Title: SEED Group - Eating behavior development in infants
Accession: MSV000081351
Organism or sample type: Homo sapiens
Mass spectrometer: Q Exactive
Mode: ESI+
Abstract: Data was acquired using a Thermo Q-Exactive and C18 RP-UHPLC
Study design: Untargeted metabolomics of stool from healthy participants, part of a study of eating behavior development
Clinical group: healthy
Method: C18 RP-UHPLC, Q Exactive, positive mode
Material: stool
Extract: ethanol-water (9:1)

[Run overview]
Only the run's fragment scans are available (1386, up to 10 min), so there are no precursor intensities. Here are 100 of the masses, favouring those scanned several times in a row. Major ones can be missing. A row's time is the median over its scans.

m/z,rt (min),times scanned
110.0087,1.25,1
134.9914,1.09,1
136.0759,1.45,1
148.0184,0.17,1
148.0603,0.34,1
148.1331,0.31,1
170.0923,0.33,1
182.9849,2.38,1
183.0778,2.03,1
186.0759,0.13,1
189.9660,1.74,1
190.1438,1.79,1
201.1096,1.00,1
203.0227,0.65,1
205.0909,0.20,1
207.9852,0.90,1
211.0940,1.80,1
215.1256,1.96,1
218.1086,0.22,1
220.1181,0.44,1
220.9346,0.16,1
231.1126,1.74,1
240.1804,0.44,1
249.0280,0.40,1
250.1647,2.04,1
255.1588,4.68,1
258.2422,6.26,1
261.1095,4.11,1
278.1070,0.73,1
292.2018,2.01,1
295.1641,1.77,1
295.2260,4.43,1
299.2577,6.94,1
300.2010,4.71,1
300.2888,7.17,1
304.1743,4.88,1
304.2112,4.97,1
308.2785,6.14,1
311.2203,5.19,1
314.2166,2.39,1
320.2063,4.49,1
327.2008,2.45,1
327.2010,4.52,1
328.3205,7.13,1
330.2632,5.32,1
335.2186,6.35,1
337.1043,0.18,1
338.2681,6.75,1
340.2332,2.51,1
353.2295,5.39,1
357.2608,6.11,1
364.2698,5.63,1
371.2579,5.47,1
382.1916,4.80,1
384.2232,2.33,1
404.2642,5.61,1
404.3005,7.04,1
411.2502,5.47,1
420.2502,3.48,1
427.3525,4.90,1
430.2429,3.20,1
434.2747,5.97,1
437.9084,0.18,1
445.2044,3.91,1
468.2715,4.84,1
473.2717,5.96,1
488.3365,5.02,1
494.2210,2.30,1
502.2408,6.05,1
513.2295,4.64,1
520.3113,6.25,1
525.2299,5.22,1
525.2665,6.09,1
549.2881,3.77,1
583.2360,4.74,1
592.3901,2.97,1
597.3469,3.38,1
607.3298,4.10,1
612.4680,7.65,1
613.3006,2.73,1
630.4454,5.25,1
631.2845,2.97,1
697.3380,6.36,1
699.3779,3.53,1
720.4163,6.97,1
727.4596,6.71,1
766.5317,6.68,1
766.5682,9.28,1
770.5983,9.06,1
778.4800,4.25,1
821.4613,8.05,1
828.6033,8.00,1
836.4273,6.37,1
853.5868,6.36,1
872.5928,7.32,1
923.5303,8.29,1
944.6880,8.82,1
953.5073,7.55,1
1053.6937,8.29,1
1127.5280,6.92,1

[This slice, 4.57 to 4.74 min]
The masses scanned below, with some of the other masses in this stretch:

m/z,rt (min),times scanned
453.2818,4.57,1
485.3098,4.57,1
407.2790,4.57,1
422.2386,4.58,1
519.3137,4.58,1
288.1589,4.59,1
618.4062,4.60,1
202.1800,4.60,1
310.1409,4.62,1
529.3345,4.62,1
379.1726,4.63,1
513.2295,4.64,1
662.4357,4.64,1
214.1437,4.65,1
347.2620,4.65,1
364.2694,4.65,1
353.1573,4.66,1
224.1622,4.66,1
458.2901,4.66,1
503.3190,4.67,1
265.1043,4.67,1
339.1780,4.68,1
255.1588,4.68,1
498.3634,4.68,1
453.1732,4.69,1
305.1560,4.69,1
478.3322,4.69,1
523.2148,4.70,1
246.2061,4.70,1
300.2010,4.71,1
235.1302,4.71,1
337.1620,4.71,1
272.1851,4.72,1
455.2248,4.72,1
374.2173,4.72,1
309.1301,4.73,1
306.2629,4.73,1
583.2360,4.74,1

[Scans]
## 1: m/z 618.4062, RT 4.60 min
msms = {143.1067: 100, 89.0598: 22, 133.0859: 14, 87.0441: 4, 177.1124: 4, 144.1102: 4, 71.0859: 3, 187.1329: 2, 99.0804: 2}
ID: Likely CCCCCC(=O)OCCOCCOCCOCCOCCOCCOCCOCCOCCOCCOCCO (C28H56O13, [M+NH4]+). Confidence 0.72.
Peak formulas, by exact mass:
143.1067 C8H15O2+ (*CCOC(=O)CCCCC)
89.0598 C4H9O2+ (*CCOCCO)
87.0441 C4H7O2+
Ranked candidates for C28H56O13 [M+NH4]+:
CCCCCC(=O)OCCOCCOCCOCCOCCOCCOCCOCCOCCOCCOCCO: 0.72
CCC(C)(C)C(=O)OCCOCCOCCOCCOCCOCCOCCOCCOCCOCCOCCO: 0.03
other: 0.25

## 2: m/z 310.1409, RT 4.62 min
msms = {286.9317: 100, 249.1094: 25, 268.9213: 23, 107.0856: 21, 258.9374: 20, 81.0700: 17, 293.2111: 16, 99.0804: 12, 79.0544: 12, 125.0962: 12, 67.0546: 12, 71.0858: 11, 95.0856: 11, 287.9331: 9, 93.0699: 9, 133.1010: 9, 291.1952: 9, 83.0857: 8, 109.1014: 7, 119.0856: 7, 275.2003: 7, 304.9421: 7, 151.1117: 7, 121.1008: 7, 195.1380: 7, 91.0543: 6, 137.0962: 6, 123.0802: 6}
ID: The ion is C17H21NNaO3+. Another ion of the same compound would help confirm this.

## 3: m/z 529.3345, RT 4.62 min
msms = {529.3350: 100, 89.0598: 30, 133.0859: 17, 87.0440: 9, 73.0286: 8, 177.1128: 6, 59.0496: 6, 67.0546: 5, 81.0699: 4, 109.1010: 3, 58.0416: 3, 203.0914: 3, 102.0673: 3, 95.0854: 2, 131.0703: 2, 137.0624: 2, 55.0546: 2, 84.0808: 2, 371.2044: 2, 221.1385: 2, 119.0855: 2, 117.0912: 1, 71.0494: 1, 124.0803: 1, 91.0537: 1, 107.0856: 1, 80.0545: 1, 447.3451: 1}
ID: Low-mass fragments fit 131.0703 C6H11O3+, 119.0855 C9H11+, 109.1010 C8H13+, 95.0854 C7H11+, 89.0598 C4H9O2+, 87.0440 C4H7O2+, 84.0808 C5H10N+, 81.0699 C6H9+, 73.0286 C3H5O2+, 67.0546 C5H7+, 59.0496 C3H7O+, 55.0546 C4H7+. Often a marker: 89.0598 (polyethylene glycol unit); isomers are possible. Tentative formulas, best first: C28H49O9+ 0.18; C26H50NaO9+ 0.12.

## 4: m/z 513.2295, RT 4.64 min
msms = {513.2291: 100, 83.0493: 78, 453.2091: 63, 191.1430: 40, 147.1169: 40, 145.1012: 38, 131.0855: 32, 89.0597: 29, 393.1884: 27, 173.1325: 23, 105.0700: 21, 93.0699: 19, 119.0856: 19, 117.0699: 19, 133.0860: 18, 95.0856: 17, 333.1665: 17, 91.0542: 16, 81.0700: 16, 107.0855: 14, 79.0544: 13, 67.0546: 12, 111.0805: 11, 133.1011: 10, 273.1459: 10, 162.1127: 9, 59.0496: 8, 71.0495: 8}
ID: C23H38NaO11+; most likely C23H38O11 as [M+Na]+. No structure assigned. Another ion of the same compound would help confirm this. Confidence 0.80.
Peak formulas, by exact mass:
513.2291 C23H38NaO11+ (precursor)
453.2091 C21H34NaO9+ (C2H4O2 lost)
393.1884 C19H30NaO7+ (C4H8O4 lost)
333.1665 C17H26NaO5+ (C6H12O6 lost)
273.1459 C15H22NaO3+
191.1430 C13H19O+
173.1325 C13H17+
147.1169 C11H15+
145.1012 C11H13+
131.0855 C10H11+
119.0856 C9H11+
117.0699 C9H9+
111.0805 C7H11O+
107.0855 C8H11+
105.0700 C8H9+
95.0856 C7H11+
93.0699 C7H9+
91.0542 C7H7+
89.0597 C4H9O2+
83.0493 C5H7O+
81.0700 C6H9+
79.0544 C6H7+
71.0495 C4H7O+
67.0546 C5H7+
59.0496 C3H7O+

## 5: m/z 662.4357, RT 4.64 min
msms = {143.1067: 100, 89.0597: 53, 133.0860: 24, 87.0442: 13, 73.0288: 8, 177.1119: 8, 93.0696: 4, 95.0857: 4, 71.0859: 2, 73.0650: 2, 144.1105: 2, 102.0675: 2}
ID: Likely CCCCCC(=O)OCCOCCOCCOCCOCCOCCOCCOCCOCCOCCOCCOCCO (C30H60O14, [M+NH4]+). Confidence 0.72.
Peak formulas, by exact mass:
177.1119 C8H17O4+ (*CCOCCOCCOCCO)
143.1067 C8H15O2+ (*CCOC(=O)CCCCC)
95.0857 C7H11+
93.0696 C7H9+
89.0597 C4H9O2+ (*CCOCCO)
87.0442 C4H7O2+
73.0288 C3H5O2+
Ranked candidates for C30H60O14 [M+NH4]+:
CCCCCC(=O)OCCOCCOCCOCCOCCOCCOCCOCCOCCOCCOCCOCCO: 0.72
other: 0.28

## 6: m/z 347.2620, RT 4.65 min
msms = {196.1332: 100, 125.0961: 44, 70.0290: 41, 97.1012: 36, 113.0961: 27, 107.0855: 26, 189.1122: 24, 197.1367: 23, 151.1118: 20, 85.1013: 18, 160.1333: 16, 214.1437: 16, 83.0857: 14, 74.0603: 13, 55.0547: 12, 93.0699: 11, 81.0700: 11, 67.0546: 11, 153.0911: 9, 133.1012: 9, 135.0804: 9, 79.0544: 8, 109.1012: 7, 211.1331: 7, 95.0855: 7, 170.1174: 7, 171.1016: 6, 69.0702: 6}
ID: Low-mass fragments fit 125.0961 C8H13O+, 113.0961 C7H13O+, 109.1012 C8H13+, 107.0855 C8H11+, 97.1012 C7H13+, 95.0855 C7H11+, 93.0699 C7H9+, 85.1013 C6H13+, 83.0857 C6H11+, 81.0700 C6H9+, 79.0544 C6H7+, 74.0603 C3H8NO+, 70.0290 C3H4NO+, 69.0702 C5H9+, 67.0546 C5H7+, 55.0547 C4H7+.

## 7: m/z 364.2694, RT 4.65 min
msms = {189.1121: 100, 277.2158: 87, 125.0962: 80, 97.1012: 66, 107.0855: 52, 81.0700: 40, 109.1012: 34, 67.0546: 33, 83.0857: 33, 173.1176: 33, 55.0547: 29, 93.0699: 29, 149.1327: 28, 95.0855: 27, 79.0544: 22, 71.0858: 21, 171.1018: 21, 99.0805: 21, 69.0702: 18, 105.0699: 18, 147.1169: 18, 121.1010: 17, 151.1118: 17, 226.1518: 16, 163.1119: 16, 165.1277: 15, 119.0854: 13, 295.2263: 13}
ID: C18H38NO6+; most likely C18H34O6 as [M+NH4]+. No structure assigned. Confidence 0.94.
Peak formulas, by exact mass:
189.1121 C9H17O4+ (C9H21NO2 lost)
173.1176 C9H17O3+ (C9H21NO3 lost)
171.1018 C9H15O3+
165.1277 C11H17O+
163.1119 C11H15O+
151.1118 C10H15O+
149.1327 C11H17+
147.1169 C11H15+
125.0962 C8H13O+
121.1010 C9H13+
119.0854 C9H11+
109.1012 C8H13+
107.0855 C8H11+
105.0699 C8H9+
99.0805 C6H11O+
97.1012 C7H13+
95.0855 C7H11+
93.0699 C7H9+
83.0857 C6H11+
81.0700 C6H9+
79.0544 C6H7+
71.0858 C5H11+
69.0702 C5H9+
67.0546 C5H7+
55.0547 C4H7+

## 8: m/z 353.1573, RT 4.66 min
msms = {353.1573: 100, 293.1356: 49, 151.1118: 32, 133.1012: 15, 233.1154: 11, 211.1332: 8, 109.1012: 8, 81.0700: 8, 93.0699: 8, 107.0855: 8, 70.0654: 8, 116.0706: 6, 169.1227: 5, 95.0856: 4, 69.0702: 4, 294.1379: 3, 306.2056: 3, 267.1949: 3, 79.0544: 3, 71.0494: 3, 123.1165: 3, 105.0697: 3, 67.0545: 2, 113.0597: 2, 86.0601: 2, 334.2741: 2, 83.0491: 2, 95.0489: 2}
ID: Losses from the precursor: C2H4O2 to 293.1356. Low-mass fragments fit 169.1227 C10H17O2+, 151.1118 C10H15O+, 123.1165 C9H15+, 116.0706 C5H10NO2+, 109.1012 C8H13+, 107.0855 C8H11+, 105.0697 C8H9+, 95.0856 C7H11+, 93.0699 C7H9+, 81.0700 C6H9+, 79.0544 C6H7+, 71.0494 C4H7O+, 70.0654 C4H8N+, 69.0702 C5H9+. Often a marker: 70.0654 (proline immonium); isomers are possible.

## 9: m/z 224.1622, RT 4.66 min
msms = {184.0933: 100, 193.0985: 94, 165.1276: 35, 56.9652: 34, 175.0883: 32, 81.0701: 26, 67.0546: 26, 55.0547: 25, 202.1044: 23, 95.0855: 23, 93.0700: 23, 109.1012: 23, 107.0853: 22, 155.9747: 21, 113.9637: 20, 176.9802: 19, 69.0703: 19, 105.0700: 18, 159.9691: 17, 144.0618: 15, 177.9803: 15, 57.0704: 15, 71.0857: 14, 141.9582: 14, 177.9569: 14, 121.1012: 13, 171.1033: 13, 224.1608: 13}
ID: The ion is C11H23NNaO2+. Another ion of the same compound would help confirm this. Much of the strong signal is not assigned to this ion.

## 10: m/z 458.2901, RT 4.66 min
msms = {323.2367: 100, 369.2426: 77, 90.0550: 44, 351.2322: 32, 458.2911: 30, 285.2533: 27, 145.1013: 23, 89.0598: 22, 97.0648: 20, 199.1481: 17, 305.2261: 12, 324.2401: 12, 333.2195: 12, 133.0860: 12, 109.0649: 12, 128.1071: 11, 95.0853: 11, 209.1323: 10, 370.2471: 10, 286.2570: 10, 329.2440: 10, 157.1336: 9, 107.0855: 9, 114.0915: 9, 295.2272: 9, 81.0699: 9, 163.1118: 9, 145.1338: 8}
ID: C27H40NO5+; most likely C27H39NO5 as [M+H]+. No structure assigned. Confidence 0.80.
Peak formulas, by exact mass:
458.2911 C27H40NO5+ (precursor)
369.2426 C24H33O3+ (C3H7NO2 lost)
351.2322 C24H31O2+ (C3H9NO3 lost)
323.2367 C23H31O+ (C4H9NO4 lost)
305.2261 C23H29+ (C4H11NO5 lost)
295.2272 C18H31O3+ (C9H9NO2 lost)
209.1323 C16H17+
199.1481 C15H19+
163.1118 C11H15O+
145.1013 C11H13+
128.1071 C7H14NO+
114.0915 C6H12NO+
109.0649 C7H9O+
107.0855 C8H11+
97.0648 C6H9O+
95.0853 C7H11+
90.0550 C3H8NO2+
81.0699 C6H9+
Ranked candidates for C27H39NO5 [M+H]+:
CC(NC(=O)CCC(C)C1CCC2C3CCC4=CC(=O)CCC4(C)C3CC(=O)C12C)C(=O)O (in silico): 0.16
CC(N)C(=O)OC1CCC2(C)C(CCC3C2CCC2(C)C(c4ccc(=O)oc4)CCC32O)C1: 0.03
other: 0.81

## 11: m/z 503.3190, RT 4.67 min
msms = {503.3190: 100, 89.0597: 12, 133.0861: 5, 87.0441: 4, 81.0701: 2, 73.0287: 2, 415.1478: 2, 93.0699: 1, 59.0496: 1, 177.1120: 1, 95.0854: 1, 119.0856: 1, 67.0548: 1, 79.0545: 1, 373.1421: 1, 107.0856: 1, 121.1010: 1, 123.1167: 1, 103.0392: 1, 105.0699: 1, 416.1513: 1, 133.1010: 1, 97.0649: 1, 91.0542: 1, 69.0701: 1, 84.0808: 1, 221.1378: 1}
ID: Low-mass fragments fit 123.1167 C9H15+, 121.1010 C9H13+, 119.0856 C9H11+, 107.0856 C8H11+, 105.0699 C8H9+, 103.0392 C4H7O3+, 97.0649 C6H9O+, 95.0854 C7H11+, 93.0699 C7H9+, 91.0542 C7H7+, 89.0597 C4H9O2+, 87.0441 C4H7O2+, 81.0701 C6H9+, 79.0545 C6H7+, 73.0287 C3H5O2+, 67.0548 C5H7+, 59.0496 C3H7O+. Often a marker: 89.0597 (polyethylene glycol unit); isomers are possible.

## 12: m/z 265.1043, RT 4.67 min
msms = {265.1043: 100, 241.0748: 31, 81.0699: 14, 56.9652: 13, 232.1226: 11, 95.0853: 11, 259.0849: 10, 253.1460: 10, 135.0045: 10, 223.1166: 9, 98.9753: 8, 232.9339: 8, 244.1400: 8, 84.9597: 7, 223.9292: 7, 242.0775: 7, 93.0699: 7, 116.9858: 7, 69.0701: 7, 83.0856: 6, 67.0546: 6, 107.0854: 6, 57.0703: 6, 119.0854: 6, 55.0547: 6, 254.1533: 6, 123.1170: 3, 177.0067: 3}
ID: Low-mass fragments fit 123.1170 C9H15+, 119.0854 C9H11+, 107.0854 C8H11+, 95.0853 C7H11+, 93.0699 C7H9+, 83.0856 C6H11+, 81.0699 C6H9+, 69.0701 C5H9+, 67.0546 C5H7+, 57.0703 C4H9+, 55.0547 C4H7+.

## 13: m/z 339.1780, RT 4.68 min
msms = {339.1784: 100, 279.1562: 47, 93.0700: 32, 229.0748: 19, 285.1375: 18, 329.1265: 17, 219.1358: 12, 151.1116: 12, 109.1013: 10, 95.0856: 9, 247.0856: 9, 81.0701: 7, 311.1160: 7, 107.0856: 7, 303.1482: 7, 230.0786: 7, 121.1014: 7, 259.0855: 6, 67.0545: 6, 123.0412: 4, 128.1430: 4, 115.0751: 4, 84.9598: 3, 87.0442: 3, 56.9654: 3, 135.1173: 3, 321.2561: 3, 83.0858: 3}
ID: C16H28NaO6+; most likely C16H28O6 as [M+Na]+. No structure assigned. This scan alone may not settle the call. Confidence 0.88.
Peak formulas, by exact mass:
339.1784 C16H28NaO6+ (precursor)
279.1562 C14H24NaO4+ (C2H4O2 lost)
219.1358 C12H20NaO2+ (C4H8O4 lost)
151.1116 C10H15O+ (C6H13NaO5 lost)
135.1173 C10H15+
123.0412 C5H8NaO2+
121.1014 C9H13+
115.0751 C6H11O2+
109.1013 C8H13+
107.0856 C8H11+
95.0856 C7H11+
93.0700 C7H9+
87.0442 C4H7O2+
83.0858 C6H11+
81.0701 C6H9+
67.0545 C5H7+

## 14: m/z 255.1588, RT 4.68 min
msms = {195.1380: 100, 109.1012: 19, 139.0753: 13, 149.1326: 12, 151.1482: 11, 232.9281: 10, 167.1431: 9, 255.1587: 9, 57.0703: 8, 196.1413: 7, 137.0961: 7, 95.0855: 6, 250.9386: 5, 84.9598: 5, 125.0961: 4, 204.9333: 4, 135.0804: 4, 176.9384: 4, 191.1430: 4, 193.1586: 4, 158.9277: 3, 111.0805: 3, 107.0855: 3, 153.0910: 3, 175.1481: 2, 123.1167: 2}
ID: C14H23O4+; most likely C14H22O4 as [M+H]+. No structure assigned. Confidence 0.90.
Peak formulas, by exact mass:
255.1587 C14H23O4+ (precursor)
195.1380 C12H19O2+ (C2H4O2 lost)
167.1431 C11H19O+ (C3H4O3 lost)
151.1482 C11H19+ (C3H4O4 lost)
149.1326 C11H17+ (C3H6O4 lost)
139.0753 C8H11O2+ (C6H12O2 lost)
137.0961 C9H13O+ (C5H10O3 lost)
125.0961 C8H13O+ (C6H10O3 lost)
109.1012 C8H13+ (C6H10O4 lost)
95.0855 C7H11+ (C7H12O4 lost)
57.0703 C4H9+ (C10H14O4 lost)

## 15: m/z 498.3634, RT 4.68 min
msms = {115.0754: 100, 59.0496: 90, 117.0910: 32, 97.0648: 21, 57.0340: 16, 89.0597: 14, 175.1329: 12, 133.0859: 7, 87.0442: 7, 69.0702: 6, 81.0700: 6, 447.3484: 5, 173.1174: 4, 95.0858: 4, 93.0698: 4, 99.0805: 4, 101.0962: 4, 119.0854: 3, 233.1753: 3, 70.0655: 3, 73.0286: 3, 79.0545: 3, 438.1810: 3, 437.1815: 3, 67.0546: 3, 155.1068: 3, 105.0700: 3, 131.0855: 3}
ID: C24H52NO9+; most likely C24H48O9 as [M+NH4]+. No structure assigned. Confidence 0.81.
Peak formulas, by exact mass:
175.1329 C9H19O3+
173.1174 C9H17O3+
117.0910 C6H13O2+
115.0754 C6H11O2+
97.0648 C6H9O+
89.0597 C4H9O2+
87.0442 C4H7O2+
81.0700 C6H9+
69.0702 C5H9+
59.0496 C3H7O+
57.0340 C3H5O+

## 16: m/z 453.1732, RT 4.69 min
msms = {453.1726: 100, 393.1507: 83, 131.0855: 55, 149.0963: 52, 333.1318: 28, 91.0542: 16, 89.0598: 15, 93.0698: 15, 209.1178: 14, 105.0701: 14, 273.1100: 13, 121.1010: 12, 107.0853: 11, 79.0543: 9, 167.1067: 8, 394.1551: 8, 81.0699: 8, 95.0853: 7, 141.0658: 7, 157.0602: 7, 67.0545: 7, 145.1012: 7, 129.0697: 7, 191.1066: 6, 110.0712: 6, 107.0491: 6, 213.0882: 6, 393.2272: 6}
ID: C20H30NaO10+; most likely C20H30O10 as [M+Na]+. No structure assigned. Confidence 0.93.
Peak formulas, by exact mass:
453.1726 C20H30NaO10+ (precursor)
393.1507 C18H26NaO8+ (C2H4O2 lost)
273.1100 C14H18NaO4+ (C6H12O6 lost)
213.0882 C12H14NaO2+
209.1178 C12H17O3+
191.1066 C12H15O2+
167.1067 C10H15O2+
149.0963 C10H13O+
145.1012 C11H13+
131.0855 C10H11+
129.0697 C10H9+
121.1010 C9H13+
107.0853 C8H11+
107.0491 C7H7O+
105.0701 C8H9+
95.0853 C7H11+
93.0698 C7H9+
91.0542 C7H7+
89.0598 C4H9O2+
81.0699 C6H9+
79.0543 C6H7+
67.0545 C5H7+
Ranked candidates for C20H30O10 [M+Na]+:
CC(=O)OC(C)CC(CC(CC1CC(OC(C)=O)CC(=O)O1)OC(C)=O)OC(C)=O: 0.24
CC(=O)OCC1C(COC(C)=O)C(COC(C)=O)C(COC(C)=O)C1COC(C)=O: 0.08
other: 0.68

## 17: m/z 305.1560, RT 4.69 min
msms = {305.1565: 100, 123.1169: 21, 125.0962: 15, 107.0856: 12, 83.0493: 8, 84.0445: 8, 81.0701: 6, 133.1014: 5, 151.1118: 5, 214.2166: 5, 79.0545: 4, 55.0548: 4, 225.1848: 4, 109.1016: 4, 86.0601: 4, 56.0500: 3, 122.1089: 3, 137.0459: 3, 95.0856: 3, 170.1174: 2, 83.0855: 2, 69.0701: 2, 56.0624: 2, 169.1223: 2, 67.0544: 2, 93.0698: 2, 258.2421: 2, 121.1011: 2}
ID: Likely Hexaethylene glycol, OCCOCCOCCOCCOCCOCCO (C12H26O7, [M+Na]+). Another ion of the same compound would help confirm this. Confidence 0.83.
Peak formulas, by exact mass:
305.1565 C12H26NaO7+ (precursor)
169.1223 C10H17O2+
151.1118 C10H15O+
125.0962 C8H13O+
123.1169 C9H15+
121.1011 C9H13+
109.1016 C8H13+
107.0856 C8H11+
95.0856 C7H11+
93.0698 C7H9+
83.0855 C6H11+
83.0493 C5H7O+
81.0701 C6H9+
79.0545 C6H7+
69.0701 C5H9+
67.0544 C5H7+
55.0548 C4H7+

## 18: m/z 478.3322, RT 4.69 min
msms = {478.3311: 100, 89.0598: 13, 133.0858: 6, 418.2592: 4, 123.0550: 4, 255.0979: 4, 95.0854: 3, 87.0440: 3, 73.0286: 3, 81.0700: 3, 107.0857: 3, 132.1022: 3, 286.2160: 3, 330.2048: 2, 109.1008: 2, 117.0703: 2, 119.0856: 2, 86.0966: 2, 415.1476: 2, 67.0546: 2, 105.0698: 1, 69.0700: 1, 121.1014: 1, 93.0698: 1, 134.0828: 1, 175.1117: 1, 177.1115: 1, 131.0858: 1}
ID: Low-mass fragments fit 132.1022 C6H14NO2+, 131.0858 C10H11+, 121.1014 C9H13+, 119.0856 C9H11+, 117.0703 C9H9+, 109.1008 C8H13+, 107.0857 C8H11+, 105.0698 C8H9+, 95.0854 C7H11+, 93.0698 C7H9+, 89.0598 C4H9O2+, 87.0440 C4H7O2+, 86.0966 C5H12N+, 81.0700 C6H9+, 73.0286 C3H5O2+, 69.0700 C5H9+, 67.0546 C5H7+. Often a marker: 89.0598 (polyethylene glycol unit); isomers are possible.

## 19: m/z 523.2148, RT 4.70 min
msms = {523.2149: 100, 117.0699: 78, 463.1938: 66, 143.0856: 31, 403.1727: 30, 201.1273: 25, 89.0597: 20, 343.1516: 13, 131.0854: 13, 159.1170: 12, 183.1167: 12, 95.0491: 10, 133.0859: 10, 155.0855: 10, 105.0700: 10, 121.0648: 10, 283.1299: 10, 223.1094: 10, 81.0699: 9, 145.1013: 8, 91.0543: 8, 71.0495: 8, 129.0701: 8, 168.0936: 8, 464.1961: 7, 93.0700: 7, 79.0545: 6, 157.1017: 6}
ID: C24H36NaO11+; most likely C24H36O11 as [M+Na]+. No structure assigned. Confidence 0.96.
Peak formulas, by exact mass:
523.2149 C24H36NaO11+ (precursor)
463.1938 C22H32NaO9+ (C2H4O2 lost)
403.1727 C20H28NaO7+ (C4H8O4 lost)
343.1516 C18H24NaO5+ (C6H12O6 lost)
283.1299 C16H20NaO3+
223.1094 C14H16NaO+
201.1273 C14H17O+
183.1167 C14H15+
159.1170 C12H15+
157.1017 C12H13+
155.0855 C12H11+
145.1013 C11H13+
143.0856 C11H11+
131.0854 C10H11+
129.0701 C10H9+
121.0648 C8H9O+
117.0699 C9H9+
105.0700 C8H9+
95.0491 C6H7O+
93.0700 C7H9+
91.0543 C7H7+
89.0597 C4H9O2+
81.0699 C6H9+
79.0545 C6H7+
71.0495 C4H7O+

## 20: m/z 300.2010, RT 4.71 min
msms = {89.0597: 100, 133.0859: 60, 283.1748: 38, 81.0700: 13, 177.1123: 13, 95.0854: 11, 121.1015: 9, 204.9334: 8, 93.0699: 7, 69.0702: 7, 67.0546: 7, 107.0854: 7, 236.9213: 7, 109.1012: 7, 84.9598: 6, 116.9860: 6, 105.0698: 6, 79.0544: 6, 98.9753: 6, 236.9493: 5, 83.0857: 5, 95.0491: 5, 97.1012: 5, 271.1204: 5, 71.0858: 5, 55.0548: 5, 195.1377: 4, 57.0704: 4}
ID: Comes out with scan 17, and together they fit one molecule, C12H26O7, as [M+Na]+ there and [M+NH4]+ here. Likely Hexaethylene glycol, OCCOCCOCCOCCOCCOCCO (C12H26O7, [M+NH4]+). This scan alone may not settle the call. Confidence 0.77.
Peak formulas, by exact mass:
283.1748 C12H27O7+ (NH3 lost)
121.1015 C9H13+
109.1012 C8H13+
107.0854 C8H11+
105.0698 C8H9+
97.1012 C7H13+
95.0854 C7H11+
95.0491 C6H7O+
93.0699 C7H9+
89.0597 C4H9O2+ (*CCOCCO)
83.0857 C6H11+
81.0700 C6H9+
79.0544 C6H7+
71.0858 C5H11+
69.0702 C5H9+
67.0546 C5H7+
57.0704 C4H9+
55.0548 C4H7+
Ranked candidates for C12H26O7 [M+NH4]+:
Hexaethylene glycol, OCCOCCOCCOCCOCCOCCO: 0.77
other: 0.23

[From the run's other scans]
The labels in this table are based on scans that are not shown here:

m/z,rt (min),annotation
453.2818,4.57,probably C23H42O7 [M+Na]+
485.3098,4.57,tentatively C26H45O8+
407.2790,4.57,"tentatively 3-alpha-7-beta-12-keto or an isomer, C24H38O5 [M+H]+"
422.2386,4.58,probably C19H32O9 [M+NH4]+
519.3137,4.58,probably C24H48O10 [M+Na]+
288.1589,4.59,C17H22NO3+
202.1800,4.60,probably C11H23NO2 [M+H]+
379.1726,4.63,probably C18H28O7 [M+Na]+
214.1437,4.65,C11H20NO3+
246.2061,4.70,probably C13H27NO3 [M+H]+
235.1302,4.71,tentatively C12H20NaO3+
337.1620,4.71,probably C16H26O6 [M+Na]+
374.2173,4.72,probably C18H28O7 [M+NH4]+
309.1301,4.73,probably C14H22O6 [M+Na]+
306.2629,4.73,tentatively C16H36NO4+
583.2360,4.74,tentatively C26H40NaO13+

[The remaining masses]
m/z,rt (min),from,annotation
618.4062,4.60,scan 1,"likely CCCCCC(=O)OCCOCCOCCOCCOCCOCCOCCOCCOCCOCCOCCO, C28H56O13 [M+NH4]+, usually a lab contaminant"
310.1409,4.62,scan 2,probably C17H21NNaO3+
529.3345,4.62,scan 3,unknown
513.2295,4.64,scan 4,probably C23H38O11 [M+Na]+
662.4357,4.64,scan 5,"likely CCCCCC(=O)OCCOCCOCCOCCOCCOCCOCCOCCOCCOCCOCCOCCO, C30H60O14 [M+NH4]+, usually a lab contaminant"
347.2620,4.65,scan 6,unknown
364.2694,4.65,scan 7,probably C18H34O6 [M+NH4]+
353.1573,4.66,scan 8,unknown
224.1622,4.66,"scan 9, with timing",probably [M+Na]+ of the molecule that gives 202.1800 (C11H23NO2)
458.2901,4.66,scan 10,probably C27H39NO5 [M+H]+
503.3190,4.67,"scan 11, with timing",probably [M+Na]+ of the molecule that gives 498.3634 (C24H48O9)
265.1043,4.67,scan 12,unknown
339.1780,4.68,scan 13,probably C16H28O6 [M+Na]+
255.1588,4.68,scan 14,probably C14H22O4 [M+H]+
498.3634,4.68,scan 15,probably C24H48O9 [M+NH4]+
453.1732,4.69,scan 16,probably C20H30O10 [M+Na]+
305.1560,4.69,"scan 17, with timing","probably [M+Na]+ of the molecule that gives 300.2010 (likely Hexaethylene glycol), usually a lab contaminant"
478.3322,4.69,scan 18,unknown
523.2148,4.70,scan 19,probably C24H36O11 [M+Na]+
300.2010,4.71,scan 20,"likely Hexaethylene glycol, C12H26O7 [M+NH4]+, usually a lab contaminant"
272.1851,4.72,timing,probably [M+NH4]+ of the molecule that gives 255.1588 (C14H22O4)
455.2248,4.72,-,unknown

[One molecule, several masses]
- At 4.60 min, 2 masses probably come from one molecule, C11H23NO2: 202.1800 [M+H]+ and 224.1622 [M+Na]+.
- At 4.68 min, 2 masses probably come from one molecule, C14H22O4: 255.1588 [M+H]+ and 272.1851 [M+NH4]+.
- At 4.68 min, 2 masses probably come from one molecule, C24H48O9: 498.3634 [M+NH4]+ and 503.3190 [M+Na]+.
- At 4.71 min, 2 masses probably come from one molecule, likely Hexaethylene glycol (C12H26O7), usually a lab contaminant: 300.2010 [M+NH4]+ and 305.1560 [M+Na]+.